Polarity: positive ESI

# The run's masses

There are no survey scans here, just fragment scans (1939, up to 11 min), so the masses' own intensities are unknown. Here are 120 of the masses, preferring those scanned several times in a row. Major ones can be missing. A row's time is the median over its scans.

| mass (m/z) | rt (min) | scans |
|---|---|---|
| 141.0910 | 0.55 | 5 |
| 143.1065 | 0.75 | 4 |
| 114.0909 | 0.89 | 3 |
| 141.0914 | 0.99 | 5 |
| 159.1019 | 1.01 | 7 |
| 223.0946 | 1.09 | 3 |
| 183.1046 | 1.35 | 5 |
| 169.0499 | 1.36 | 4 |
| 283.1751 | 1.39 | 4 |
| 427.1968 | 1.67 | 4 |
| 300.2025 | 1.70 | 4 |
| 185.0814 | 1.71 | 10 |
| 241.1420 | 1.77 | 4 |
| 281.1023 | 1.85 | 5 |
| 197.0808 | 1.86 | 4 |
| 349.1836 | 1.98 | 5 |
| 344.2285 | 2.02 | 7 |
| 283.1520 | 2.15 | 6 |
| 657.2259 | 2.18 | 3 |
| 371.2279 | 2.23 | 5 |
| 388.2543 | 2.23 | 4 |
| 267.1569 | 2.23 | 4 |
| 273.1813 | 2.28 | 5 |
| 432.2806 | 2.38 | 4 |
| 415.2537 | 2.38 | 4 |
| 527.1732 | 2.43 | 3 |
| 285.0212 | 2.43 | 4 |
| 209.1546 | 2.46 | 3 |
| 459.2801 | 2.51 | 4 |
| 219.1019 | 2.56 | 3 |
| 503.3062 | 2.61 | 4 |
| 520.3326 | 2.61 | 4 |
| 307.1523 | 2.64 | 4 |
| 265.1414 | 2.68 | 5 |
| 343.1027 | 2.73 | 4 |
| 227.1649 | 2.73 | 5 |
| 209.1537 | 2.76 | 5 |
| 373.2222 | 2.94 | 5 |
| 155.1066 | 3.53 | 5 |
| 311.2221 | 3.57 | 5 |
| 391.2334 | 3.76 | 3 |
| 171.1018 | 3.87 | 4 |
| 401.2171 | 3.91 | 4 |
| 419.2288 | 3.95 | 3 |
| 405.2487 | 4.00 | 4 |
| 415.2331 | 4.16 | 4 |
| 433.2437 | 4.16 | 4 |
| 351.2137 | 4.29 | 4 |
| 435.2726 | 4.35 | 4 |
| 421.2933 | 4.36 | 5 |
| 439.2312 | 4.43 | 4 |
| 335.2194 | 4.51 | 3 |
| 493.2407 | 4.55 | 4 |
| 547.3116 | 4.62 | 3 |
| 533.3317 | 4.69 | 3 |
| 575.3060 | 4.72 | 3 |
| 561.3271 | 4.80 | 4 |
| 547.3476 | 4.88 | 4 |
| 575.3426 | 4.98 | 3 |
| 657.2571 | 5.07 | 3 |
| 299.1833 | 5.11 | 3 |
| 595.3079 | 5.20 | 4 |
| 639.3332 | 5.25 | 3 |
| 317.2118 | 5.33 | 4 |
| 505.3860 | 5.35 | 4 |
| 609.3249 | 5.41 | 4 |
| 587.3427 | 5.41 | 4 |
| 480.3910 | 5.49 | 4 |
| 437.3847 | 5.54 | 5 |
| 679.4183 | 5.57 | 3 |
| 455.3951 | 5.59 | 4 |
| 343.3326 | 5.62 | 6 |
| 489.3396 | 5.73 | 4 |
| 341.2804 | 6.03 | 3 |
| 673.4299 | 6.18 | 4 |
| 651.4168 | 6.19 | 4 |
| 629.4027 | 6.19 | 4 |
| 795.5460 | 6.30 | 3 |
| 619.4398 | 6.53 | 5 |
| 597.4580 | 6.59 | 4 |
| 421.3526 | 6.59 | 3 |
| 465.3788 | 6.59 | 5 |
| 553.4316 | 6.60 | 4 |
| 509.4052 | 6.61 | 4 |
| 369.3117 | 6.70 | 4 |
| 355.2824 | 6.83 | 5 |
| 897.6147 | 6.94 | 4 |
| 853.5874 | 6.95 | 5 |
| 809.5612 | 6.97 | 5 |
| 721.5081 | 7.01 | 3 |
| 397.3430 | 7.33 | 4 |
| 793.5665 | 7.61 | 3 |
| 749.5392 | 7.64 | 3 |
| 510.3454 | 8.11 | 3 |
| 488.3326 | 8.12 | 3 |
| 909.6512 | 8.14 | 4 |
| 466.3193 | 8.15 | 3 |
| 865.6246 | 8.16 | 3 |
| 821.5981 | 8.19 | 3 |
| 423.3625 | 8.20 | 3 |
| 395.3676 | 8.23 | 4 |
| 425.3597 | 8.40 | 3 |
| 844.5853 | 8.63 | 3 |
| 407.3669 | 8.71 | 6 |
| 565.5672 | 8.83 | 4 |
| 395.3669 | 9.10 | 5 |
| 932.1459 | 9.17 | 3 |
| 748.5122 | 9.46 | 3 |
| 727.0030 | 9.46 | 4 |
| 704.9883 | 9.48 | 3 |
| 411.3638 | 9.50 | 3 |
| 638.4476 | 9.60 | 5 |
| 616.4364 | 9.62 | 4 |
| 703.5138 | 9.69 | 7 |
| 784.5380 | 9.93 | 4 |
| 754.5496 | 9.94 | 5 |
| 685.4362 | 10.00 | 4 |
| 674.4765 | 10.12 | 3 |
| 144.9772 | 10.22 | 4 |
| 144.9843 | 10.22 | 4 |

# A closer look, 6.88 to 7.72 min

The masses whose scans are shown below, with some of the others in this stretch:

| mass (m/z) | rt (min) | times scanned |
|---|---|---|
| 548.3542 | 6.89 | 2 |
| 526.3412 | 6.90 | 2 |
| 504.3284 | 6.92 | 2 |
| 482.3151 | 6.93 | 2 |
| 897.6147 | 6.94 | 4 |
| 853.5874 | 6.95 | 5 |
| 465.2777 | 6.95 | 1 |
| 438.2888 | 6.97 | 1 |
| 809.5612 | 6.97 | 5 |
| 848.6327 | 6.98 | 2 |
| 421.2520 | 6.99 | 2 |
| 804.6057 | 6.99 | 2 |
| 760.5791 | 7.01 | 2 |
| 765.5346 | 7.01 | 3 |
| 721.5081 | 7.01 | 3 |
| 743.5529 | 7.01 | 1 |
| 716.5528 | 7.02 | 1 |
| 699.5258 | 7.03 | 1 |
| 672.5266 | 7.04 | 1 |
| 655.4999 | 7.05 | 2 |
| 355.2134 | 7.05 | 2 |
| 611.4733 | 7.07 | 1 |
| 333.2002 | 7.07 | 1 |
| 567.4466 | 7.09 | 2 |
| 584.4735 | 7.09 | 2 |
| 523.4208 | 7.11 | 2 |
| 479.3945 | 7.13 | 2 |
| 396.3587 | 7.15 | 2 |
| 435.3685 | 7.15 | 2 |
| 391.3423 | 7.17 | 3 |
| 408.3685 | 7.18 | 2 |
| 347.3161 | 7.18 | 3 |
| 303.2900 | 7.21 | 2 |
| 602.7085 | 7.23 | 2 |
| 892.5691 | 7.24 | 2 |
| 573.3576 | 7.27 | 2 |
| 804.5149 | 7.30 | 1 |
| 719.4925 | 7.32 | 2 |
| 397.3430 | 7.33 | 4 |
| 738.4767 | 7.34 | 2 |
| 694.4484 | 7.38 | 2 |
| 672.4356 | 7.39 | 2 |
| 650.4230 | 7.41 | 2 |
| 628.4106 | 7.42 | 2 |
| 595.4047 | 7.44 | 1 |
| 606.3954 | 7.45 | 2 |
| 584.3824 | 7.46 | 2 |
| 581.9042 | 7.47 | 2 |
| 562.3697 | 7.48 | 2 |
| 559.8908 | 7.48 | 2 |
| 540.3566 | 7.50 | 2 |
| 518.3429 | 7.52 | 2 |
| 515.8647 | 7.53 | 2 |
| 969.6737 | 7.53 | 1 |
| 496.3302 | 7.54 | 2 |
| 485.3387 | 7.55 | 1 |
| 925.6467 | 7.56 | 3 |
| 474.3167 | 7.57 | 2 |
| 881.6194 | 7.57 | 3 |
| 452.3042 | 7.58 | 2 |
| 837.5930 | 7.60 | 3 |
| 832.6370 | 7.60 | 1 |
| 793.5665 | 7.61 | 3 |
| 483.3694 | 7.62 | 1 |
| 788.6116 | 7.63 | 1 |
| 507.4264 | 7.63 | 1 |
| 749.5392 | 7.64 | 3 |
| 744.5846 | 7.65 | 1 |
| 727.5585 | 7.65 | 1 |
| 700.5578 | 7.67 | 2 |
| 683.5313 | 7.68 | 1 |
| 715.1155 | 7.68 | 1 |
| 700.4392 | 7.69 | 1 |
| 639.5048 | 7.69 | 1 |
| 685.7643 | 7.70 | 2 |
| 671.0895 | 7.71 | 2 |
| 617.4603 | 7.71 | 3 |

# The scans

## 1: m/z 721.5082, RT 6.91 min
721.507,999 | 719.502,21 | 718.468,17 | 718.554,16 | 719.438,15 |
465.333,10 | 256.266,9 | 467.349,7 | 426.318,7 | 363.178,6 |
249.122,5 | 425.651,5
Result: Best ion formula, uncertain: C36H74NaO12+. Another ion of the same compound would help confirm this.

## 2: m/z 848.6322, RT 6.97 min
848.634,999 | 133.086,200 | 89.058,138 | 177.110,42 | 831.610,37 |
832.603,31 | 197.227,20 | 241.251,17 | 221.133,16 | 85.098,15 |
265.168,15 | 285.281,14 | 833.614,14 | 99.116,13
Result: Best ion formula, uncertain: C42H90NO15+. A better scan would help confirm this.

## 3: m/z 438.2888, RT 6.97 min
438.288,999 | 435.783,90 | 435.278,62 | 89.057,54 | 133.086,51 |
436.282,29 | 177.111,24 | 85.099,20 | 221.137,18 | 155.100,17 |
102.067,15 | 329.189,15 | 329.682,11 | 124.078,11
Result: Fragments with one fitting formula: 133.086 C6H13O3+.

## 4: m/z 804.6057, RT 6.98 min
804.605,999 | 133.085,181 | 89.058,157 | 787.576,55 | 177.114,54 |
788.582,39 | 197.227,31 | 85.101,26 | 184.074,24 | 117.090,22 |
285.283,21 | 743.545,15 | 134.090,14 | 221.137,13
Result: Losses from the precursor: NH3 to 787.576. Best ion formula, uncertain: C40H86NO14+. A better scan would help confirm this. Confidence 0.76.

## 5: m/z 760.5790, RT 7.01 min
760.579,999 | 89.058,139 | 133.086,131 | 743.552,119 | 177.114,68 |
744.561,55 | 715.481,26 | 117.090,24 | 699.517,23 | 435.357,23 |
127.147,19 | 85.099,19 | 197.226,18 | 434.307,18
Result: Losses from the precursor: NH3 to 743.552. Assigned ions: 743.552 C38H79O13+, 197.226 C14H29+, 133.086 C6H13O3+, 117.090 C6H13O2+. The ion is C38H82NO13+. Confidence 0.96. Likely class: Organooxygen compounds.

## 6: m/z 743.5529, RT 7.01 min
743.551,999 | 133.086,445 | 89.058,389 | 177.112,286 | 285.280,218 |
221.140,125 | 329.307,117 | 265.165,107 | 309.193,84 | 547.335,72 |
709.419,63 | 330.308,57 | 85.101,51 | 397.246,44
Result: Best ion formula, uncertain: C38H79O13+. A better scan would help confirm this. Confidence 0.80.
Candidates for C38H78O13 [M+H]+, with the chance of each: CCCCCCCCCCCCCCOCCOCCOCCOCCOCCOCCOCCOCCOCCOCCOCCOCCO 14% | other 86%

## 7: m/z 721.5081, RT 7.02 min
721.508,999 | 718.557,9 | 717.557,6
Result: The ion is C36H74NaO12+. Another ion of the same compound would help confirm this.

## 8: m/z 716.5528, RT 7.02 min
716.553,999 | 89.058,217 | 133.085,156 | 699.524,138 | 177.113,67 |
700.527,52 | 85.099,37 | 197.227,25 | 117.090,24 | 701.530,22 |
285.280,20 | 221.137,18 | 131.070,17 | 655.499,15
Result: Losses from the precursor: NH3 to 699.524. Best ion formula, uncertain: C36H78NO12+. A better scan would help confirm this.

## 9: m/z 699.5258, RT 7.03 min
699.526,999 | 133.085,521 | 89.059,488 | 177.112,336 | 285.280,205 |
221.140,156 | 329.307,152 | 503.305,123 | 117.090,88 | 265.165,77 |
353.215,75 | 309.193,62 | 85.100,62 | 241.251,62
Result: Likely formula C36H74O12 ([M+H]+, ion C36H75O12+). A better scan would help confirm this. Confidence 0.70.
Candidates for C36H74O12 [M+H]+, with the chance of each: CCCCCCCCCCCCCCOCCOCCOCCOCCOCCOCCOCCOCCOCCOCCOCCO 10% | CCCCCCCCCCCCOCCCCOCCOCCOCCOCCOCCOCCOCCOCCOCCOCCO 3% | other 87%

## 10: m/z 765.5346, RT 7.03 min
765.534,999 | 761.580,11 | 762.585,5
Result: Best ion formula, uncertain: C38H78NaO13+. Another ion of the same compound would help confirm this.

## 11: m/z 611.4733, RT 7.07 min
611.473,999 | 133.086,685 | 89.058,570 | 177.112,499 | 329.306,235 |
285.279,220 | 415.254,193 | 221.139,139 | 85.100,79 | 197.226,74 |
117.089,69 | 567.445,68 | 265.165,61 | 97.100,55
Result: Fragment formulas: 415.254 C18H39O10+, 285.279 C18H37O2+, 221.139 C10H21O5+, 197.226 C14H29+, 177.112 C8H17O4+, 133.086 C6H13O3+. Likely CCCCCCCCCCCCCCOCCOCCOCCOCCOCCOCCOCCOCCOCCO or a close isomer (C32H66O10, [M+H]+). Confidence 0.72. Likely class: Organooxygen compounds.

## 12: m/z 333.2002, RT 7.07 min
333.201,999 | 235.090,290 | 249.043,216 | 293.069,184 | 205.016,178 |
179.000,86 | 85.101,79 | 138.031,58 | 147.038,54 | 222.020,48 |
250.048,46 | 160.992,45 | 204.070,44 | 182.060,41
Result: Probably not a sample metabolite as such: calcium adduct ion, CaC13H33N4OS+. Confidence 0.53.

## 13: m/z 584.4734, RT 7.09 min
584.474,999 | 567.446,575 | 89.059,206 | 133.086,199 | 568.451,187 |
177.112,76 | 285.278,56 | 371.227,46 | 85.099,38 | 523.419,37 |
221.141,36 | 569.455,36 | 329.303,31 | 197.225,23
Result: Losses from the precursor: NH3 to 567.446. Peaks explained: 567.446 C30H63O9+, 285.278 C18H37O2+, 177.112 C8H17O4+, 133.086 C6H13O3+. Tentatively CCCCCCCCCCCCCCOCCOCCOCCOCCOCCOCCOCCOCCO or a related isomer (C30H62O9, [M+NH4]+). Confidence 0.51. Likely class: Organooxygen compounds.

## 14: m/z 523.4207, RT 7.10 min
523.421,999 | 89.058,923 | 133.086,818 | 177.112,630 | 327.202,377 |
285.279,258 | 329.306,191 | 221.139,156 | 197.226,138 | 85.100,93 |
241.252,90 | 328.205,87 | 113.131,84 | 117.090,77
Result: Fragment formulas: 327.202 C14H31O8+, 285.279 C18H37O2+. Likely formula C28H58O8 ([M+H]+, ion C28H59O8+). Confidence 0.96.
Candidates for C28H58O8 [M+H]+, with the chance of each: CCCCCCCCCCCCCCOCCOCCOCCOCCOCCOCCOCCO 45% | other 55%

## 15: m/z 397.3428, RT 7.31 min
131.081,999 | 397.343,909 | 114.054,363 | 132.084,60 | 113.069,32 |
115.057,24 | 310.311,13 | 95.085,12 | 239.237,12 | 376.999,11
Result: Peaks explained: 131.081 C5H11N2O2+, 114.054 C5H8NO2+. Best ion formula, uncertain: C23H45N2O3+. Confidence 0.79.

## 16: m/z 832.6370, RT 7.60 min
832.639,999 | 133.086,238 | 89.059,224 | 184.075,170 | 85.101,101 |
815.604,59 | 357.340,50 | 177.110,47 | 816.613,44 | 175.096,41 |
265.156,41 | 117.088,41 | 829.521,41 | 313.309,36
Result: Fragments with one fitting formula: 133.086 C6H13O3+, 85.101 C6H13+.

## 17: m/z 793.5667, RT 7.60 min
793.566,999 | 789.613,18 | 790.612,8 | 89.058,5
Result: Best ion formula, uncertain: C40H82NaO13+. Another ion of the same compound would help confirm this.

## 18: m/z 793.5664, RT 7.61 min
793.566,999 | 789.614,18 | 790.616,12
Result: Best ion formula, uncertain: C40H82NaO13+. Another ion of the same compound would help confirm this.

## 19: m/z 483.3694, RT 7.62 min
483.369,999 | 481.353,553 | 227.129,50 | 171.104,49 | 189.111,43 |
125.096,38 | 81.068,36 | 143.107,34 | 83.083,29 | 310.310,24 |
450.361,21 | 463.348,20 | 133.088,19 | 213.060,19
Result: Best ion formula, uncertain: C28H51O6+. A better scan would help confirm this.

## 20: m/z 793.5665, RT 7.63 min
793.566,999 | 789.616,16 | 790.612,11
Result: Best ion formula, uncertain: C40H82NaO13+. Another ion of the same compound would help confirm this.

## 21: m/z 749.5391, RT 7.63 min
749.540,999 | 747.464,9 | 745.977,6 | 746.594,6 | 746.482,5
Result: Best ion formula, uncertain: C38H78NaO12+. Another ion of the same compound would help confirm this.

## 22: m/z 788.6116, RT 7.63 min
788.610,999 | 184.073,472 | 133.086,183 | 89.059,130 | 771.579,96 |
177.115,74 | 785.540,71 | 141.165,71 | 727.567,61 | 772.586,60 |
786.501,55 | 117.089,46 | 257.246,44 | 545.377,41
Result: Fragments: 772.586 C43H83NO8P+, 257.246 C16H33O2+, 184.073 C5H15NO4P+. Fragments are those of a phosphatidylcholine. Mass fits PC 36:1, C44H86NO8P, as [M+H]+. Only the total of carbons and double bonds is known.

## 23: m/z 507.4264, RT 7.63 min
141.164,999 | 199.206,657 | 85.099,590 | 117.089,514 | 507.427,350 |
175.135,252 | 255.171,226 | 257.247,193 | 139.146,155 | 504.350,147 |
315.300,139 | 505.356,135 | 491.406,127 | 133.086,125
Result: Best ion formula, uncertain: C28H59O7+. A better scan would help confirm this.

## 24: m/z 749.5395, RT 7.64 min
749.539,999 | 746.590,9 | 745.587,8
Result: Best ion formula, uncertain: C38H78NaO12+. Another ion of the same compound would help confirm this.

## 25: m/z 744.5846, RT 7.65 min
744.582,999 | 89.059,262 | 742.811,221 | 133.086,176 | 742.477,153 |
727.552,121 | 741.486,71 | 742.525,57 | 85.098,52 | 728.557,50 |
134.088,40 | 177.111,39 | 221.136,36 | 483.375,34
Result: Best ion formula, uncertain: C38H82NO12+. A better scan would help confirm this.

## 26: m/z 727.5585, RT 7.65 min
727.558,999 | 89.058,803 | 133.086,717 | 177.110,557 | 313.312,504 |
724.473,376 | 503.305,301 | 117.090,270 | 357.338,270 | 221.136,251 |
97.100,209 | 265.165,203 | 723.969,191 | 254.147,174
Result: Best ion formula, uncertain: C38H79O12+. A better scan would help confirm this.

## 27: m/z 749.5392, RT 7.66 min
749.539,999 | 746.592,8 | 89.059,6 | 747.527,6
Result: Best ion formula, uncertain: C38H78NaO12+. Another ion of the same compound would help confirm this.

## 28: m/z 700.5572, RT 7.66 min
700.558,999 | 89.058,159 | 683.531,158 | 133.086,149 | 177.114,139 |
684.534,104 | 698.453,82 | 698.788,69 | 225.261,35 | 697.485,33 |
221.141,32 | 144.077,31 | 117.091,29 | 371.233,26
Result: Losses from the precursor: NH3 to 683.531. Peaks explained: 683.531 C36H75O11+, 133.086 C6H13O3+, 117.091 C6H13O2+. Best ion formula, uncertain: C36H78NO11+.

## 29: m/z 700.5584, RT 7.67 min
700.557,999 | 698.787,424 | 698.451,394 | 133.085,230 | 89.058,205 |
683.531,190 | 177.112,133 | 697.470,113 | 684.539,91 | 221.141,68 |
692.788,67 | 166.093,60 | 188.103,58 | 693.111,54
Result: Losses from the precursor: NH3 to 683.531. Best ion formula, uncertain: C36H78NO11+. A better scan would help confirm this.

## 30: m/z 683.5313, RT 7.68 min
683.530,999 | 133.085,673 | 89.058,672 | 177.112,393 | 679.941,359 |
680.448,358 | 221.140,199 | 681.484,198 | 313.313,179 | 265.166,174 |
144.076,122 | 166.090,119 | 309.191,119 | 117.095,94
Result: Best ion formula, uncertain: C36H75O11+. A better scan would help confirm this.

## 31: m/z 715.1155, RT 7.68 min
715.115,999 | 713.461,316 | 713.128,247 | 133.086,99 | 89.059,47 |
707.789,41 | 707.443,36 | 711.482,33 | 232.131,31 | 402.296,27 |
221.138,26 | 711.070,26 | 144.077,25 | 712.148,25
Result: Fragments with one fitting formula: 133.086 C6H13O3+, 89.059 C4H9O2+.

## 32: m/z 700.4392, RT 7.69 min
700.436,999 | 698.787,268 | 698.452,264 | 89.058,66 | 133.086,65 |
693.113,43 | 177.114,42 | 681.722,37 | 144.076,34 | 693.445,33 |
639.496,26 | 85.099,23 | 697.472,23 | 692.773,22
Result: Fragments with one fitting formula: 144.076 C5H10N3O2+, 133.086 C6H13O3+.

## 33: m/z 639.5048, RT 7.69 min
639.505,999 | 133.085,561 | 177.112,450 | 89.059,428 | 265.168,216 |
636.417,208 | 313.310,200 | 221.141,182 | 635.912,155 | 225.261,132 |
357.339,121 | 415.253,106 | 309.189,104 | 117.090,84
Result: Fragment formulas: 415.253 C18H39O10+, 313.310 C20H41O2+. Likely formula C34H70O10 ([M+H]+, ion C34H71O10+). Confidence 0.91.
Candidates for C34H70O10 [M+H]+, with the chance of each: CCCCCCCCCCCCCCCCOCCOCCOCCOCCOCCOCCOCCOCCOCCO 45% | other 55%

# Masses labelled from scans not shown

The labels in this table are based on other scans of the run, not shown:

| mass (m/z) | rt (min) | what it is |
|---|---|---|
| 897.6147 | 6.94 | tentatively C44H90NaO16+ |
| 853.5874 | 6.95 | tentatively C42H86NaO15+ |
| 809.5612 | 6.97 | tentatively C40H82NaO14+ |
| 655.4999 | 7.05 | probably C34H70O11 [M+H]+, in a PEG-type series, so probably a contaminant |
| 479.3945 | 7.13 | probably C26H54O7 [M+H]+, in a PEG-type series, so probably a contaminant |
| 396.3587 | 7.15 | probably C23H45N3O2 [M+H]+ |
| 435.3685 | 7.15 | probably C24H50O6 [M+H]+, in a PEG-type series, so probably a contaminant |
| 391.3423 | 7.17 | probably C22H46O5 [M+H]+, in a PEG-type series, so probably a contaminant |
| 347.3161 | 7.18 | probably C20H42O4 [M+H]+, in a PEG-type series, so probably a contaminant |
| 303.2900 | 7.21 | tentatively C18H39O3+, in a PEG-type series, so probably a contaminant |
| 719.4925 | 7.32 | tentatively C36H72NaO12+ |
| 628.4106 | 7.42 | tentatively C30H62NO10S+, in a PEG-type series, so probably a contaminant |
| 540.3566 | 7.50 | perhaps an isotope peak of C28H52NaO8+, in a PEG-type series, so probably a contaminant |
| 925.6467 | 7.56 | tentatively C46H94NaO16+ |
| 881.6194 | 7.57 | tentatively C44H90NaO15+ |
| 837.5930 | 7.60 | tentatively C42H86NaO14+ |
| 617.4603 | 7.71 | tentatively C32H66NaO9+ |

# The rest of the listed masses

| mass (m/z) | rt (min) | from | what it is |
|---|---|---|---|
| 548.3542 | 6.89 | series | likely a PEG-type polymer or detergent, in a series with steps of C2H4O |
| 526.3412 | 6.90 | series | likely a PEG-type polymer or detergent, in a series with steps of C2H4O |
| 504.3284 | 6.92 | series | likely a PEG-type polymer or detergent, in a series with steps of C2H4O |
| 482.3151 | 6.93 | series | likely a PEG-type polymer or detergent, in a series with steps of C2H4O |
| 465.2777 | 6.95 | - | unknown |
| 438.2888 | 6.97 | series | likely a PEG-type polymer or detergent, in a series with steps of C2H4O |
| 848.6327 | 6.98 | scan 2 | tentatively C42H90NO15+ |
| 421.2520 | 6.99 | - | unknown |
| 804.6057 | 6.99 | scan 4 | tentatively C40H86NO14+ |
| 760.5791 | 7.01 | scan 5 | C38H82NO13+ |
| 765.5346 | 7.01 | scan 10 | tentatively C38H78NaO13+ |
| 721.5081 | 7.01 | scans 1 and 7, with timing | probably [M+Na]+ of the molecule that gives 699.5258 (C36H74O12), in a PEG-type series, so probably a contaminant |
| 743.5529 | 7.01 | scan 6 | tentatively C38H79O13+, in a PEG-type series, so probably a contaminant |
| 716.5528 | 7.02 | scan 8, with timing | probably [M+NH4]+ of the molecule that gives 699.5258 (C36H74O12), in a PEG-type series, so probably a contaminant |
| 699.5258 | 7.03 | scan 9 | probably C36H74O12 [M+H]+, in a PEG-type series, so probably a contaminant |
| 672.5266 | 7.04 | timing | probably [M+NH4]+ of the molecule that gives 655.4999 (C34H70O11), in a PEG-type series, so probably a contaminant |
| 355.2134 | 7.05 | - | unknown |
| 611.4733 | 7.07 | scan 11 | likely CCCCCCCCCCCCCCOCCOCCOCCOCCOCCOCCOCCOCCOCCO or an isomer, C32H66O10 [M+H]+, usually a lab contaminant |
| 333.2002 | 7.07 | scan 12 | probably a calcium adduct ion |
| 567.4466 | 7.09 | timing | probably [M+H]+ of the molecule that gives 584.4735 (tentatively CCCCCCCCCCCCCCOCCOCCOCCOCCOCCOCCOCCOCCO or an isomer), usually a lab contaminant |
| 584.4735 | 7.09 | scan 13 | tentatively CCCCCCCCCCCCCCOCCOCCOCCOCCOCCOCCOCCOCCO or an isomer, C30H62O9 [M+NH4]+, usually a lab contaminant |
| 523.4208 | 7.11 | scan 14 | probably C28H58O8 [M+H]+, in a PEG-type series, so probably a contaminant |
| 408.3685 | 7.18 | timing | probably [M+NH4]+ of the molecule that gives 391.3423 (C22H46O5), in a PEG-type series, so probably a contaminant |
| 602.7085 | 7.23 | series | likely a PEG-type polymer or detergent, in a series with steps of C2H4O |
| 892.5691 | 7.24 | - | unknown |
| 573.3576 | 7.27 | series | likely a PEG-type polymer or detergent, in a series with steps of C2H4O |
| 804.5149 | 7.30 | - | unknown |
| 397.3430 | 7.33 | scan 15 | tentatively C23H45N2O3+ |
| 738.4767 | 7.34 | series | likely a PEG-type polymer or detergent, in a series with steps of C2H4O |
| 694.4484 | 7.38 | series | likely a PEG-type polymer or detergent, in a series with steps of C2H4O |
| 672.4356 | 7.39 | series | likely a PEG-type polymer or detergent, in a series with steps of C2H4O |
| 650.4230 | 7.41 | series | likely a PEG-type polymer or detergent, in a series with steps of C2H4O |
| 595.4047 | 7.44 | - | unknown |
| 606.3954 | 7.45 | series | likely a PEG-type polymer or detergent, in a series with steps of C2H4O |
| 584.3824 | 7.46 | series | likely a PEG-type polymer or detergent, in a series with steps of C2H4O |
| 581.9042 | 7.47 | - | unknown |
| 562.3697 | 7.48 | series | likely a PEG-type polymer or detergent, in a series with steps of C2H4O |
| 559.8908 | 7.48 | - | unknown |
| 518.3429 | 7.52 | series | likely a PEG-type polymer or detergent, in a series with steps of C2H4O |
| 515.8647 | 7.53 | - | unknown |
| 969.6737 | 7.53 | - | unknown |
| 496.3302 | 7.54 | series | likely a PEG-type polymer or detergent, in a series with steps of C2H4O |
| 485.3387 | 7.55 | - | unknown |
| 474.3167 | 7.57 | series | likely a PEG-type polymer or detergent, in a series with steps of C2H4O |
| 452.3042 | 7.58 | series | likely a PEG-type polymer or detergent, in a series with steps of C2H4O |
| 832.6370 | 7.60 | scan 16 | unknown |
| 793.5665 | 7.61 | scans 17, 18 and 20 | tentatively C40H82NaO13+ |
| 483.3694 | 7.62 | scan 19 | tentatively C28H51O6+ |
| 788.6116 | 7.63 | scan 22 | PC 36:1, C44H86NO8P [M+H]+ |
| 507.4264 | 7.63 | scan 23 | tentatively C28H59O7+ |
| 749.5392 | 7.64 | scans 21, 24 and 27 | tentatively C38H78NaO12+ |
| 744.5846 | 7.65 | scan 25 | tentatively C38H82NO12+ |
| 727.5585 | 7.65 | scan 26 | tentatively C38H79O12+ |
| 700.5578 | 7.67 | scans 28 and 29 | tentatively C36H78NO11+ |
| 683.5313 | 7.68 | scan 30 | tentatively C36H75O11+ |
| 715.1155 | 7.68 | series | likely a PEG-type polymer or detergent, in a series with steps of C2H4O |
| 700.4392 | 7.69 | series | likely a PEG-type polymer or detergent, in a series with steps of C2H4O |
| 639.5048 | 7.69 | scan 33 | probably C34H70O10 [M+H]+ |
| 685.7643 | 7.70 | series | likely a PEG-type polymer or detergent, in a series with steps of C2H4O |
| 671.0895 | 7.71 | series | likely a PEG-type polymer or detergent, in a series with steps of C2H4O |

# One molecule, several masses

- At 7.03 min, 3 masses probably come from one molecule, C36H74O12, in a PEG-type series, so probably a contaminant: 699.5258 [M+H]+, 721.5081 [M+Na]+ and 716.5528 [M+NH4]+.
- At 7.05 min, 2 masses probably come from one molecule, C34H70O11, in a PEG-type series, so probably a contaminant: 655.4999 [M+H]+ and 672.5266 [M+NH4]+.
- At 7.09 min, 2 masses probably come from one molecule, tentatively CCCCCCCCCCCCCCOCCOCCOCCOCCOCCOCCOCCOCCO or an isomer (C30H62O9), usually a lab contaminant: 584.4735 [M+NH4]+ and 567.4466 [M+H]+.
- At 7.17 min, 2 masses probably come from one molecule, C22H46O5, in a PEG-type series, so probably a contaminant: 391.3423 [M+H]+ and 408.3685 [M+NH4]+.